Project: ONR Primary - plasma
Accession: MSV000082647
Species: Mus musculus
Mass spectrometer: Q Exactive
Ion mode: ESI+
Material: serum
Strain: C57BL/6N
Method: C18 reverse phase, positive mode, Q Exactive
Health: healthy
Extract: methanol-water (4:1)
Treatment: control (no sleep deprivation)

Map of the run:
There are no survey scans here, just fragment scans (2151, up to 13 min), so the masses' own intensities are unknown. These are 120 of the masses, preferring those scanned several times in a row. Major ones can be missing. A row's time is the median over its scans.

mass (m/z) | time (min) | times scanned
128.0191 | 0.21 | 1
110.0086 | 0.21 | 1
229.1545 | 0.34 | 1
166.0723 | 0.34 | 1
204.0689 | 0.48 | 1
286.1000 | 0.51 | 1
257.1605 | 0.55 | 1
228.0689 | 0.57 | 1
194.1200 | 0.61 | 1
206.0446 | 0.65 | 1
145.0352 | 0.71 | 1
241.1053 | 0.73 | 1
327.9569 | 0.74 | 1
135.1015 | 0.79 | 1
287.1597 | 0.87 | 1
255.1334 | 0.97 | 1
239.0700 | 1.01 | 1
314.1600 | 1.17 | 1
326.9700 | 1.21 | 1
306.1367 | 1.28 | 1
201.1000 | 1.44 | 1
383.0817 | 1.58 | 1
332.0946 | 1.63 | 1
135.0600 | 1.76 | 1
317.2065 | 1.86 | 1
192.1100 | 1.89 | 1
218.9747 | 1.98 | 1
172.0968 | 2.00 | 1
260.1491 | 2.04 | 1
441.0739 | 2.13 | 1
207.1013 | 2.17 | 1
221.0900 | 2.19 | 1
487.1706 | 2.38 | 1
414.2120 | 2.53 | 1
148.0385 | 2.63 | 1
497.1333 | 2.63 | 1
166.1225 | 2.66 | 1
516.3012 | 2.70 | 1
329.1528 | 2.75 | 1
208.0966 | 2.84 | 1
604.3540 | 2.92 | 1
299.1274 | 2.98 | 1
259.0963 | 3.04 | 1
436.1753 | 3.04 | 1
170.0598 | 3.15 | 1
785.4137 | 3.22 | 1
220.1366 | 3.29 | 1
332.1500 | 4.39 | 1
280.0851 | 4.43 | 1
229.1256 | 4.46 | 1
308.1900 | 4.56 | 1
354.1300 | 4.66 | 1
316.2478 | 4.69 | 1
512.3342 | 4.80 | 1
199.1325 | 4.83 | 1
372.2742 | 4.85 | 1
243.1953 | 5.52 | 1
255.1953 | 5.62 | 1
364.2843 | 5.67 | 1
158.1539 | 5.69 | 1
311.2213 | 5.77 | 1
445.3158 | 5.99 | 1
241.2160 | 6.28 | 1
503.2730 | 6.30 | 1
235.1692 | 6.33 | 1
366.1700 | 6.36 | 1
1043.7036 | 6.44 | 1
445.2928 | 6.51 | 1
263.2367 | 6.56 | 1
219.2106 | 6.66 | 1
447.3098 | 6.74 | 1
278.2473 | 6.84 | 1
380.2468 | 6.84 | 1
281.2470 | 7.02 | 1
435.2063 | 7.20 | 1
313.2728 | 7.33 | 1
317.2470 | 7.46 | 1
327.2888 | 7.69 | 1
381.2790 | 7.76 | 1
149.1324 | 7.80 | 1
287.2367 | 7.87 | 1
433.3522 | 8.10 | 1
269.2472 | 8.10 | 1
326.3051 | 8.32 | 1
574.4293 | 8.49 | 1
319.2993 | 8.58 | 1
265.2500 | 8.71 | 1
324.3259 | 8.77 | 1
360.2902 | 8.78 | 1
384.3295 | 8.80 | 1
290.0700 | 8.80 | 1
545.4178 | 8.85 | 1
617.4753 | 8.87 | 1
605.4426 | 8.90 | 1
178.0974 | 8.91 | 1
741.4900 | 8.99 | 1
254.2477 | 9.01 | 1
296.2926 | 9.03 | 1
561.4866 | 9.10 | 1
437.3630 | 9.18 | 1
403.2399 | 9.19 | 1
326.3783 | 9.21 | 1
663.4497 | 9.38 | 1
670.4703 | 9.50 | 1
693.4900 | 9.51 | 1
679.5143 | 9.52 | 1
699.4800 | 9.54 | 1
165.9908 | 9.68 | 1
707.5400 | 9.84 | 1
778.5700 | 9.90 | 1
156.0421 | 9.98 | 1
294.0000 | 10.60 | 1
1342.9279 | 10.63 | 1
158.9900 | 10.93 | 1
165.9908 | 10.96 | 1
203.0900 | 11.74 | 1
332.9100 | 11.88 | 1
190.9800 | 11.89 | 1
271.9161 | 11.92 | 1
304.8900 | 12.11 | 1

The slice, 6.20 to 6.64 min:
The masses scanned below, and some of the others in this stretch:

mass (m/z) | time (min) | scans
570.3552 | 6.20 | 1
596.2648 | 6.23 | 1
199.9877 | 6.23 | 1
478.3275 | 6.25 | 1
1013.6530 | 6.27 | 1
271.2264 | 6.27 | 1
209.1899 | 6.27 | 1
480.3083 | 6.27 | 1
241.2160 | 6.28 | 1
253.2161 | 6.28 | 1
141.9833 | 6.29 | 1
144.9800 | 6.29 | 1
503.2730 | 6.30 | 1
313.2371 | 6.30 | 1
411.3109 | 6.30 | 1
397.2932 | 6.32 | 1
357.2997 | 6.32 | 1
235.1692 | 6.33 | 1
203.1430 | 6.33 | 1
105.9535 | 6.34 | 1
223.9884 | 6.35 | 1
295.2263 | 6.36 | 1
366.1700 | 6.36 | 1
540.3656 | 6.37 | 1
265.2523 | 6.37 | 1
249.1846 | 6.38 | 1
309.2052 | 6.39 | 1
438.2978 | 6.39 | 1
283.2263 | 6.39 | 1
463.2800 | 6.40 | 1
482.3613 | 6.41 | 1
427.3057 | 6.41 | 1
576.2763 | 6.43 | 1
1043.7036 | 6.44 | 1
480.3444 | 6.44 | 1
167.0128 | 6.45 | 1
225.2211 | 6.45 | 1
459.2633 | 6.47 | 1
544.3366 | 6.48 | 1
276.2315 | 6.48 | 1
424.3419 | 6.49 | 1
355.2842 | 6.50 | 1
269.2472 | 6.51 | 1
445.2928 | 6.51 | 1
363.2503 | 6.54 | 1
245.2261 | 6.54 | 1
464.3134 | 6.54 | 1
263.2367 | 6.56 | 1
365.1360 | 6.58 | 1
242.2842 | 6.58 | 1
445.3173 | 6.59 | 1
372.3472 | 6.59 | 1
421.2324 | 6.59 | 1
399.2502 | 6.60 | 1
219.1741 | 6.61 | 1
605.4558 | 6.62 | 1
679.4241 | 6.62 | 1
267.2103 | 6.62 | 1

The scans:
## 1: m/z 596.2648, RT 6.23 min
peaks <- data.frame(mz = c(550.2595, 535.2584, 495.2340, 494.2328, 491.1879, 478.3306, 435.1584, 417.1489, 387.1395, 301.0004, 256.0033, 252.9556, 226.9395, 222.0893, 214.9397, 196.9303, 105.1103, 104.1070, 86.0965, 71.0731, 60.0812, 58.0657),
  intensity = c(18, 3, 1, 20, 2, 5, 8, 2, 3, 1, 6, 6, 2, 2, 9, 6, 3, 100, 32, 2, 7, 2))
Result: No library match. No confident formula. Precursor loses CH2O2 to 550.2595. Low-mass fragments fit 104.1070 C5H14NO+, 86.0965 C5H12N+, 60.0812 C3H10N+. Often a marker: 104.1070 (choline), 86.0965 (leucine or isoleucine immonium); isomers are possible.

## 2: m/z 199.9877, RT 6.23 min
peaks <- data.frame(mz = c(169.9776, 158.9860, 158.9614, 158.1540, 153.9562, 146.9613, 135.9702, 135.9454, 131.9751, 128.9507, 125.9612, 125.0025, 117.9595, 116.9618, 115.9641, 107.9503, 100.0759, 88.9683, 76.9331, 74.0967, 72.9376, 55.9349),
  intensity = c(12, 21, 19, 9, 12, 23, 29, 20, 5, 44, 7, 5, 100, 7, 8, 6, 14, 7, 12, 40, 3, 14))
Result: Likely inorganic or metal-containing ion.

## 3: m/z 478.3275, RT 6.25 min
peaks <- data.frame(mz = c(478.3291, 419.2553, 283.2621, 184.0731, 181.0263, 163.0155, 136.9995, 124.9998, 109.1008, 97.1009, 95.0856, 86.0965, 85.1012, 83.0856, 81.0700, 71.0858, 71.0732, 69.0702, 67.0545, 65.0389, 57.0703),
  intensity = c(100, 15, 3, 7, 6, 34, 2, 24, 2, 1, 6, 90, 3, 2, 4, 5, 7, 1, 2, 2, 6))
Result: Likely the lipid LPC 16:0 (C24H50NO7P, [M+H-H2O]+).
Annotated peaks:
- m/z 478.3291 precursor
- m/z 419.2553 C21H40O6P+ (C3H9N lost)
- m/z 184.0731 C5H15NO4P+
- m/z 181.0263 C5H10O5P+
- m/z 163.0155 C5H8O4P+
- m/z 124.9998 C2H6O4P+
- m/z 95.0856 C7H11+
- m/z 86.0965 C5H12N+
- m/z 81.0700 C6H9+
- m/z 71.0858 C5H11+
- m/z 57.0703 C4H9+

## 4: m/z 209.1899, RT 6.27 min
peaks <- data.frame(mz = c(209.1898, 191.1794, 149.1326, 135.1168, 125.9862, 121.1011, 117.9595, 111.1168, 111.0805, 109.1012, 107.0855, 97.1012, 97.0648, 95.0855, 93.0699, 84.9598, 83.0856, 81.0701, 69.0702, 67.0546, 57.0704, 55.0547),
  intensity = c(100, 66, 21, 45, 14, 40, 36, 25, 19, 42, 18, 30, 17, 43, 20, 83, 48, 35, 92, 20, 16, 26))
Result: Tentatively the lipid FA 14:1 (C14H26O2, [M+H-H2O]+).
Annotated peaks:
- m/z 209.1898 precursor
- m/z 191.1794 C14H23+ (H2O lost)
- m/z 149.1326 C11H17+ (C3H8O lost)
- m/z 135.1168 C10H15+ (C4H10O lost)
- m/z 121.1011 C9H13+ (C5H12O lost)
- m/z 111.1168 C8H15+ (C6H10O lost)
- m/z 111.0805 C7H11O+ (C7H14 lost)
- m/z 109.1012 C8H13+
- m/z 107.0855 C8H11+
- m/z 97.1012 C7H13+
- m/z 97.0648 C6H9O+
- m/z 95.0855 C7H11+
- m/z 93.0699 C7H9+
- m/z 83.0856 C6H11+
- m/z 81.0701 C6H9+
- m/z 69.0702 C5H9+
- m/z 67.0546 C5H7+
- m/z 57.0704 C4H9+
- m/z 55.0547 C4H7+

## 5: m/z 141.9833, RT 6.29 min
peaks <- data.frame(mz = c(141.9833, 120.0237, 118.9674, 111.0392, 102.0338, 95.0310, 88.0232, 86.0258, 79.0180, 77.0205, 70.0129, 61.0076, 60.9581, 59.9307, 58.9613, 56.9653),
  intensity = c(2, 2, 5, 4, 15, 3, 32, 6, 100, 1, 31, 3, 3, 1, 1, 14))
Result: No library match. No confident formula. Low-mass fragments fit 79.0180 C5H3O+.

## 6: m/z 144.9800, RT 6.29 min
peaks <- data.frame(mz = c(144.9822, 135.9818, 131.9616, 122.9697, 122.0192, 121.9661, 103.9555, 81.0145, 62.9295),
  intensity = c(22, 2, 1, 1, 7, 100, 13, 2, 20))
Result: Likely inorganic or metal-containing ion. This scan alone may not settle the call.

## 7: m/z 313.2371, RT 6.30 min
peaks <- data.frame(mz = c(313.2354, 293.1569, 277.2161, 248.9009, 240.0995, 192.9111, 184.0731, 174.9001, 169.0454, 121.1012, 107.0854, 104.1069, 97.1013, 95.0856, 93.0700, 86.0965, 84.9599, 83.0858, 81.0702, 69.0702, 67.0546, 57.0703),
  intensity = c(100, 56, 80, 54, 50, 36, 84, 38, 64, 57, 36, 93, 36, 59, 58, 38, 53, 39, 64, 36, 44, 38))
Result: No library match. No confident formula. Precursor loses 2 H2O to 277.2161. Low-mass fragments fit 121.1012 C9H13+, 107.0854 C8H11+, 104.1069 C5H14NO+, 97.1013 C7H13+, 95.0856 C7H11+, 93.0700 C7H9+, 86.0965 C5H12N+, 83.0858 C6H11+, 81.0702 C6H9+, 69.0702 C5H9+, 67.0546 C5H7+, 57.0703 C4H9+. Often a marker: 104.1069 (choline); isomers are possible.

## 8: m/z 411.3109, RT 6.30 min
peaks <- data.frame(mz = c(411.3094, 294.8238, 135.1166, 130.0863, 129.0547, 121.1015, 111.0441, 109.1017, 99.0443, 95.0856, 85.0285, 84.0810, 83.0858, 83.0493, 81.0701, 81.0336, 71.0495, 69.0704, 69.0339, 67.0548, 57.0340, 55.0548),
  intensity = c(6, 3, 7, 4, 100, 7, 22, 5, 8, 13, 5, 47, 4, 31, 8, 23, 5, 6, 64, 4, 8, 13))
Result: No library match. No confident formula. Low-mass fragments fit 135.1166 C10H15+, 129.0547 C6H9O3+, 121.1015 C9H13+, 111.0441 C6H7O2+, 109.1017 C8H13+, 99.0443 C5H7O2+, 95.0856 C7H11+, 85.0285 C4H5O2+, 84.0810 C5H10N+, 83.0493 C5H7O+, 81.0701 C6H9+, 81.0336 C5H5O+, 71.0495 C4H7O+, 69.0704 C5H9+, 69.0339 C4H5O+, 57.0340 C3H5O+, 55.0548 C4H7+. Often a marker: 84.0810 (lysine or pipecolate immonium); isomers are possible.

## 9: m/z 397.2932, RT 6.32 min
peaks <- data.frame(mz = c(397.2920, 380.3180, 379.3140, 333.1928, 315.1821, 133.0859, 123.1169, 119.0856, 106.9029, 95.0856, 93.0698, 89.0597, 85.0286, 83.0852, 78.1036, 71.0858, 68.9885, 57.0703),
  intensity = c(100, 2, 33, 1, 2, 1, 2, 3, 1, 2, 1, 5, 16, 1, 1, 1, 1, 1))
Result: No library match. No confident formula. Low-mass fragments fit 123.1169 C9H15+, 119.0856 C9H11+, 95.0856 C7H11+, 89.0597 C4H9O2+, 85.0286 C4H5O2+. Often a marker: 89.0597 (polyethylene glycol unit); isomers are possible.

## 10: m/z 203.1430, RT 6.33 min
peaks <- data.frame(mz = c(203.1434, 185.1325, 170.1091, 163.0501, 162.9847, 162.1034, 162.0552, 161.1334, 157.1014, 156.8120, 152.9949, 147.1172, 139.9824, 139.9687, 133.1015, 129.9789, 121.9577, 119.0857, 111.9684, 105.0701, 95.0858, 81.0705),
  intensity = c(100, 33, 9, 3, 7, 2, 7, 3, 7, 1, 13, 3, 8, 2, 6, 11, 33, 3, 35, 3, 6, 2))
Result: Ion formula probably C14H19O+. This spectrum alone may not be enough to confirm it.

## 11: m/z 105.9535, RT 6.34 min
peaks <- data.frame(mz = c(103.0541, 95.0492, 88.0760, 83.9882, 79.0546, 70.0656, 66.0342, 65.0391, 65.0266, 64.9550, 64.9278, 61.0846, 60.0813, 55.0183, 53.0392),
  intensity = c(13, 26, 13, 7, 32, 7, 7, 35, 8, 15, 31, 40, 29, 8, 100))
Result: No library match. No confident formula.

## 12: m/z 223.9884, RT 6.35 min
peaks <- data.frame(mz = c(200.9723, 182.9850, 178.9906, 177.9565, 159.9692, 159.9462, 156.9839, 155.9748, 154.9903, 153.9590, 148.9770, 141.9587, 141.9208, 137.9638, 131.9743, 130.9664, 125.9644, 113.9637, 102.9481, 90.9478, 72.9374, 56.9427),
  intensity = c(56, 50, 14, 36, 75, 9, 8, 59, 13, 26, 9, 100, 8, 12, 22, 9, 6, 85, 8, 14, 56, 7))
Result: Likely inorganic or metal-containing ion.

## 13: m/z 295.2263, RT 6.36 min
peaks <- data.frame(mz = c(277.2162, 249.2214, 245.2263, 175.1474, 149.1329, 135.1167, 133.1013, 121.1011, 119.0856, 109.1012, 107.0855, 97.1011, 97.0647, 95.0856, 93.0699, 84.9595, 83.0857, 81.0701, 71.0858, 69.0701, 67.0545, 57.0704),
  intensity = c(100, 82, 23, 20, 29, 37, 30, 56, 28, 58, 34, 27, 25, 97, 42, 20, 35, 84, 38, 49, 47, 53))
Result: Composition C18H31O3+; not identified further.
Annotated peaks:
- m/z 277.2162 C18H29O2+ (H2O lost)
- m/z 249.2214 C17H29O+ (CH2O2 lost)
- m/z 175.1474 C13H19+
- m/z 149.1329 C11H17+
- m/z 135.1167 C10H15+
- m/z 133.1013 C10H13+
- m/z 121.1011 C9H13+
- m/z 119.0856 C9H11+
- m/z 109.1012 C8H13+
- m/z 107.0855 C8H11+
- m/z 97.1011 C7H13+
- m/z 97.0647 C6H9O+
- m/z 95.0856 C7H11+
- m/z 93.0699 C7H9+
- m/z 83.0857 C6H11+
- m/z 81.0701 C6H9+
- m/z 71.0858 C5H11+
- m/z 69.0701 C5H9+
- m/z 67.0545 C5H7+
- m/z 57.0704 C4H9+

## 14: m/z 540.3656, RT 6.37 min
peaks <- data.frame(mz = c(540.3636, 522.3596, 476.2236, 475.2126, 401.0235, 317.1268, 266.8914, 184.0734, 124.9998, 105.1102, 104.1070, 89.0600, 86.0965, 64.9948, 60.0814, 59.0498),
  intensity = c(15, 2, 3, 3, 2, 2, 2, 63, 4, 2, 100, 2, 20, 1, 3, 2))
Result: Ion C26H55NO8P+, likely [M+H]+ of C26H54NO8P; structure open. Likely class: Glycerophospholipids.
Annotated peaks:
- m/z 540.3636 precursor
- m/z 184.0734 C5H15NO4P+
- m/z 104.1070 C5H14NO+
- m/z 86.0965 C5H12N+

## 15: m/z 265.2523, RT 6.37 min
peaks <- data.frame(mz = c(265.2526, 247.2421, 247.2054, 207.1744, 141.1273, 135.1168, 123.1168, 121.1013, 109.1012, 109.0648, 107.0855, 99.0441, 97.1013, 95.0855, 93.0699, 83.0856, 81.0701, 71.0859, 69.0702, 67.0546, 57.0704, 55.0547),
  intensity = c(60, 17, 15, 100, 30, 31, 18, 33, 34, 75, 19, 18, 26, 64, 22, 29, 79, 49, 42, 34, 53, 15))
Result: Composition C18H33O+; not identified further. Likely class: Fatty Acyls.
Annotated peaks:
- m/z 265.2526 precursor
- m/z 247.2421 C18H31+ (H2O lost)
- m/z 207.1744 C14H23O+ (C4H10 lost)
- m/z 141.1273 C9H17O+
- m/z 135.1168 C10H15+
- m/z 123.1168 C9H15+
- m/z 121.1013 C9H13+
- m/z 109.1012 C8H13+
- m/z 109.0648 C7H9O+
- m/z 107.0855 C8H11+
- m/z 97.1013 C7H13+
- m/z 95.0855 C7H11+
- m/z 93.0699 C7H9+
- m/z 83.0856 C6H11+
- m/z 81.0701 C6H9+
- m/z 71.0859 C5H11+
- m/z 69.0702 C5H9+
- m/z 67.0546 C5H7+
- m/z 57.0704 C4H9+
- m/z 55.0547 C4H7+

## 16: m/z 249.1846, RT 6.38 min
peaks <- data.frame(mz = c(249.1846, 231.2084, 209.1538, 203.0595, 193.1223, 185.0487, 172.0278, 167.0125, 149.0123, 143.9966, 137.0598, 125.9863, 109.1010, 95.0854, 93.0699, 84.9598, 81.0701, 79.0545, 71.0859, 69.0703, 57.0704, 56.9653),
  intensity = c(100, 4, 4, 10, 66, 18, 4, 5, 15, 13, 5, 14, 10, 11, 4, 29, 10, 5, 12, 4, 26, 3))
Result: Composition C16H25O2+; not identified further.
Structure candidates for C16H24O2 [M+H]+, most likely first:
- 3',5'-Bis(tert-butyl)-4'-hydroxyacetophenone, CC(=O)c1cc(C(C)(C)C)c(O)c(C(C)(C)C)c1: 0.14
- C=C(C)C1CCC2(C)CCCC(C(=O)OC)=C2C1: 0.05
- other: 0.81
Annotated peaks:
- m/z 249.1846 precursor
- m/z 209.1538 C13H21O2+ (C3H4 lost)
- m/z 193.1223 C12H17O2+ (C4H8 lost)
- m/z 137.0598 C8H9O2+
- m/z 109.1010 C8H13+
- m/z 95.0854 C7H11+
- m/z 93.0699 C7H9+
- m/z 81.0701 C6H9+
- m/z 79.0545 C6H7+
- m/z 71.0859 C5H11+
- m/z 69.0703 C5H9+
- m/z 57.0704 C4H9+

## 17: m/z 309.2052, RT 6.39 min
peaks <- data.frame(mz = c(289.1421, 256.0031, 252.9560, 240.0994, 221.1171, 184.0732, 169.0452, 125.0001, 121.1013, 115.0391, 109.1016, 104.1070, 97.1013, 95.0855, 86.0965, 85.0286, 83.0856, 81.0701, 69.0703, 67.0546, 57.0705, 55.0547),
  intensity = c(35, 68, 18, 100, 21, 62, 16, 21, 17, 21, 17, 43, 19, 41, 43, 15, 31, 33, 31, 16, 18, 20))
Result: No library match. No confident formula. Low-mass fragments fit 121.1013 C9H13+, 115.0391 C5H7O3+, 109.1016 C8H13+, 104.1070 C5H14NO+, 97.1013 C7H13+, 95.0855 C7H11+, 86.0965 C5H12N+, 85.0286 C4H5O2+, 83.0856 C6H11+, 81.0701 C6H9+, 69.0703 C5H9+, 67.0546 C5H7+, 55.0547 C4H7+. Often a marker: 104.1070 (choline); isomers are possible.

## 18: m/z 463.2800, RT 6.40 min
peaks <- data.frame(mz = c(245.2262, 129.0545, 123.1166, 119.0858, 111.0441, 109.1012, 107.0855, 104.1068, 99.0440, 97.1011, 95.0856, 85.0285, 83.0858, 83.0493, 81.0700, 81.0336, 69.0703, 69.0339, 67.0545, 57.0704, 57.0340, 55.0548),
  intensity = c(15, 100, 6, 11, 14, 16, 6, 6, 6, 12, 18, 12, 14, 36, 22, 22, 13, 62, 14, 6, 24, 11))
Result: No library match. Ranked ion formulas (unconfirmed): C25H39N2O6+ 0.70; C23H44O7P+ 0.08. Assuming C25H39N2O6+: fragments: 245.2262 C18H29+, 129.0545 C6H9O3+, 123.1166 C9H15+, 119.0858 C9H11+, 111.0441 C6H7O2+, 109.1012 C8H13+, 107.0855 C8H11+, 104.1068 C5H14NO+, 99.0440 C5H7O2+, 97.1011 C7H13+, 95.0856 C7H11+, 85.0285 C4H5O2+, 83.0858 C6H11+, 83.0493 C5H7O+, 81.0700 C6H9+, 81.0336 C5H5O+, 69.0703 C5H9+, 69.0339 C4H5O+, 67.0545 C5H7+, 57.0704 C4H9+, 57.0340 C3H5O+, 55.0548 C4H7+.

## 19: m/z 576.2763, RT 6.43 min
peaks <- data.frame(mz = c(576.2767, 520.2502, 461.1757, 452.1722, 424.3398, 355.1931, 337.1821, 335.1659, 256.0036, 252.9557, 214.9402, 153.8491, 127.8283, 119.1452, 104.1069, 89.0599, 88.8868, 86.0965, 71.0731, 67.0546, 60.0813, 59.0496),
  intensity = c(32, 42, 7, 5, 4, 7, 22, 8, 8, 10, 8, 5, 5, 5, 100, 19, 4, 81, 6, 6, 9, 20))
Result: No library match. No confident formula. Low-mass fragments fit 104.1069 C5H14NO+, 89.0599 C4H9O2+, 86.0965 C5H12N+, 67.0546 C5H7+, 60.0813 C3H10N+, 59.0496 C3H7O+. Often a marker: 104.1069 (choline), 89.0599 (polyethylene glycol unit), 86.0965 (leucine or isoleucine immonium); isomers are possible.

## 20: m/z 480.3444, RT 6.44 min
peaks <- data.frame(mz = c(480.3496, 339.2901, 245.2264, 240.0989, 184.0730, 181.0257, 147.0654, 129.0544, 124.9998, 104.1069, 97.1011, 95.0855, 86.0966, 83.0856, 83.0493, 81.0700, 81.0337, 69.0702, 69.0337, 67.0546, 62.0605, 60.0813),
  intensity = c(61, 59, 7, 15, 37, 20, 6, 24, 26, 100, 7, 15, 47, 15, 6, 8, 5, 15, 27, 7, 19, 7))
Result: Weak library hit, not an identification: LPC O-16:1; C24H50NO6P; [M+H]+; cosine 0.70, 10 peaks. Ranked ion formulas (unconfirmed): C24H51NO6P+ 0.76. If right, neutral C24H50NO6P, [M+H]+. Assuming C24H51NO6P+: assigned product ions: 339.2901 C21H39O3+, 245.2264 C18H29+, 240.0989 C8H19NO5P+, 184.0730 C5H15NO4P+, 181.0257 C5H10O5P+, 129.0544 C6H9O3+, 124.9998 C2H6O4P+, 104.1069 C5H14NO+, 97.1011 C7H13+, 95.0855 C7H11+, 86.0966 C5H12N+, 83.0856 C6H11+, 83.0493 C5H7O+, 81.0700 C6H9+, 81.0337 C5H5O+, 69.0702 C5H9+, 69.0337 C4H5O+, 67.0546 C5H7+, 62.0605 C2H8NO+, 60.0813 C3H10N+.

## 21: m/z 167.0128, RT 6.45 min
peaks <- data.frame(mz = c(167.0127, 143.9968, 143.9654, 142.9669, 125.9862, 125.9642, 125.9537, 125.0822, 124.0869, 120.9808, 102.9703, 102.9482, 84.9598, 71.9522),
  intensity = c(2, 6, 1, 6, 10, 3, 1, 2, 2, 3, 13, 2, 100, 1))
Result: Likely inorganic or metal-containing ion.

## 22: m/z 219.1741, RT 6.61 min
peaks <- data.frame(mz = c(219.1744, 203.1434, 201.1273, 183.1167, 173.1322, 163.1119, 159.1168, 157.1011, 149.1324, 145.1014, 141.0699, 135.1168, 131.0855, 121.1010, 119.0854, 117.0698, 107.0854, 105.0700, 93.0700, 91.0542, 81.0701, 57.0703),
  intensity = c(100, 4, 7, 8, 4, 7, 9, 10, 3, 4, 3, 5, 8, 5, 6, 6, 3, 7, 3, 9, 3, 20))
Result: Composition C15H23O+; not identified further.
Annotated peaks:
- m/z 219.1744 precursor
- m/z 203.1434 C14H19O+ (CH4 lost)
- m/z 173.1322 C13H17+ (C2H6O lost)
- m/z 163.1119 C11H15O+ (C4H8 lost)
- m/z 159.1168 C12H15+ (C3H8O lost)
- m/z 157.1011 C12H13+
- m/z 149.1324 C11H17+ (C4H6O lost)
- m/z 145.1014 C11H13+ (C4H10O lost)
- m/z 135.1168 C10H15+ (C5H8O lost)
- m/z 131.0855 C10H11+ (C5H12O lost)
- m/z 121.1010 C9H13+ (C6H10O lost)
- m/z 119.0854 C9H11+
- m/z 117.0698 C9H9+
- m/z 107.0854 C8H11+
- m/z 105.0700 C8H9+
- m/z 93.0700 C7H9+
- m/z 91.0542 C7H7+
- m/z 81.0701 C6H9+
- m/z 57.0703 C4H9+

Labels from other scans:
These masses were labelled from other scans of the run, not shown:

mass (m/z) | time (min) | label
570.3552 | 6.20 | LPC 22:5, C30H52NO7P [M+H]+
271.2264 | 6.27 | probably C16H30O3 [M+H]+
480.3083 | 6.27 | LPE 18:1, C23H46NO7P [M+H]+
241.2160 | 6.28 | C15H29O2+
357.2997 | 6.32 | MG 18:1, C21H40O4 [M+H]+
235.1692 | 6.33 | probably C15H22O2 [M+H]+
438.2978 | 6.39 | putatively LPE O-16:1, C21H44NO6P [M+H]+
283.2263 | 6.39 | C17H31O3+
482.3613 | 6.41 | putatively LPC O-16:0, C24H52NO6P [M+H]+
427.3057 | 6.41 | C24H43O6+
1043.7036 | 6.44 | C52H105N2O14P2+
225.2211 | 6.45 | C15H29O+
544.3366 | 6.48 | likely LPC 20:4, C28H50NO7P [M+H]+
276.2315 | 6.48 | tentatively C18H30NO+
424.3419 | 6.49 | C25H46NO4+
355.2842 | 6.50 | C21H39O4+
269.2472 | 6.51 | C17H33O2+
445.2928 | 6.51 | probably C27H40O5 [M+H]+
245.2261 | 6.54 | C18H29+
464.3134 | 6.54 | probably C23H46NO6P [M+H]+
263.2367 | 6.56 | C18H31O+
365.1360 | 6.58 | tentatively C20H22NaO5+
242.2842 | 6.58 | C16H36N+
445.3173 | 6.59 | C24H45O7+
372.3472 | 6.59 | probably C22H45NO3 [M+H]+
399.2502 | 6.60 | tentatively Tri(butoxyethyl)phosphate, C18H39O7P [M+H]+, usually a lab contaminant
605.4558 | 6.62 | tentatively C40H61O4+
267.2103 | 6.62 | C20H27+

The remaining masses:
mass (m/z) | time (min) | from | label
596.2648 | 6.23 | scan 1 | not assigned
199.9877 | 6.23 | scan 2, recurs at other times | probably an inorganic or metal-containing ion (perhaps background, or a peak's tail)
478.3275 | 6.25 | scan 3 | likely LPC 16:0, C24H50NO7P [M+H-H2O]+
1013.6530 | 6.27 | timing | probably [2M+Na]+ of the molecule that gives 478.3275 (likely LPC 16:0)
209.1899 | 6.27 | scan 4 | tentatively FA 14:1, C14H26O2 [M+H-H2O]+
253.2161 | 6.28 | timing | probably [M+H-H2O]+ of the molecule that gives 271.2264 (C16H30O3)
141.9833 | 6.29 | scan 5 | not assigned
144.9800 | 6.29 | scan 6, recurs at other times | probably an inorganic or metal-containing ion (perhaps background, or a peak's tail)
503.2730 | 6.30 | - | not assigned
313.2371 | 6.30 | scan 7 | not assigned
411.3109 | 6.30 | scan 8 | not assigned
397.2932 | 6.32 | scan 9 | not assigned
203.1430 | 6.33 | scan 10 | tentatively C14H19O+
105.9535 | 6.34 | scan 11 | not assigned
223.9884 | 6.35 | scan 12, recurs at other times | probably an inorganic or metal-containing ion (perhaps background, or a peak's tail)
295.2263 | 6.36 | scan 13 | C18H31O3+
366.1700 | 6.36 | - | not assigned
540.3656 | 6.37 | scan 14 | probably C26H54NO8P [M+H]+
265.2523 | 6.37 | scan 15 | C18H33O+
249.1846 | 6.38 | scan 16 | C16H25O2+
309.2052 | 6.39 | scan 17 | not assigned
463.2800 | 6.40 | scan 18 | not assigned
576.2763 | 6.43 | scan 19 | not assigned
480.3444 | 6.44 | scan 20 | not assigned
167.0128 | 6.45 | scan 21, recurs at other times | probably an inorganic or metal-containing ion (perhaps background, or a peak's tail)
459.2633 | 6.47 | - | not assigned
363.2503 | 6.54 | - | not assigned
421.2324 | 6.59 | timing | probably [M+Na]+ of the molecule that gives 399.2502 (tentatively Tri(butoxyethyl)phosphate), usually a lab contaminant
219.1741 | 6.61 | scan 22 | C15H23O+
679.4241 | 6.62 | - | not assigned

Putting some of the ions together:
- At 6.25 min, 2 masses probably come from one molecule, likely LPC 16:0 (C24H50NO7P): 478.3275 [M+H-H2O]+ and 1013.6530 [2M+Na]+.
- At 6.27 min, 2 masses probably come from one molecule, C16H30O3: 271.2264 [M+H]+ and 253.2161 [M+H-H2O]+.
- At 6.60 min, 2 masses probably come from one molecule, tentatively Tri(butoxyethyl)phosphate (C18H39O7P), usually a lab contaminant: 399.2502 [M+H]+ and 421.2324 [M+Na]+.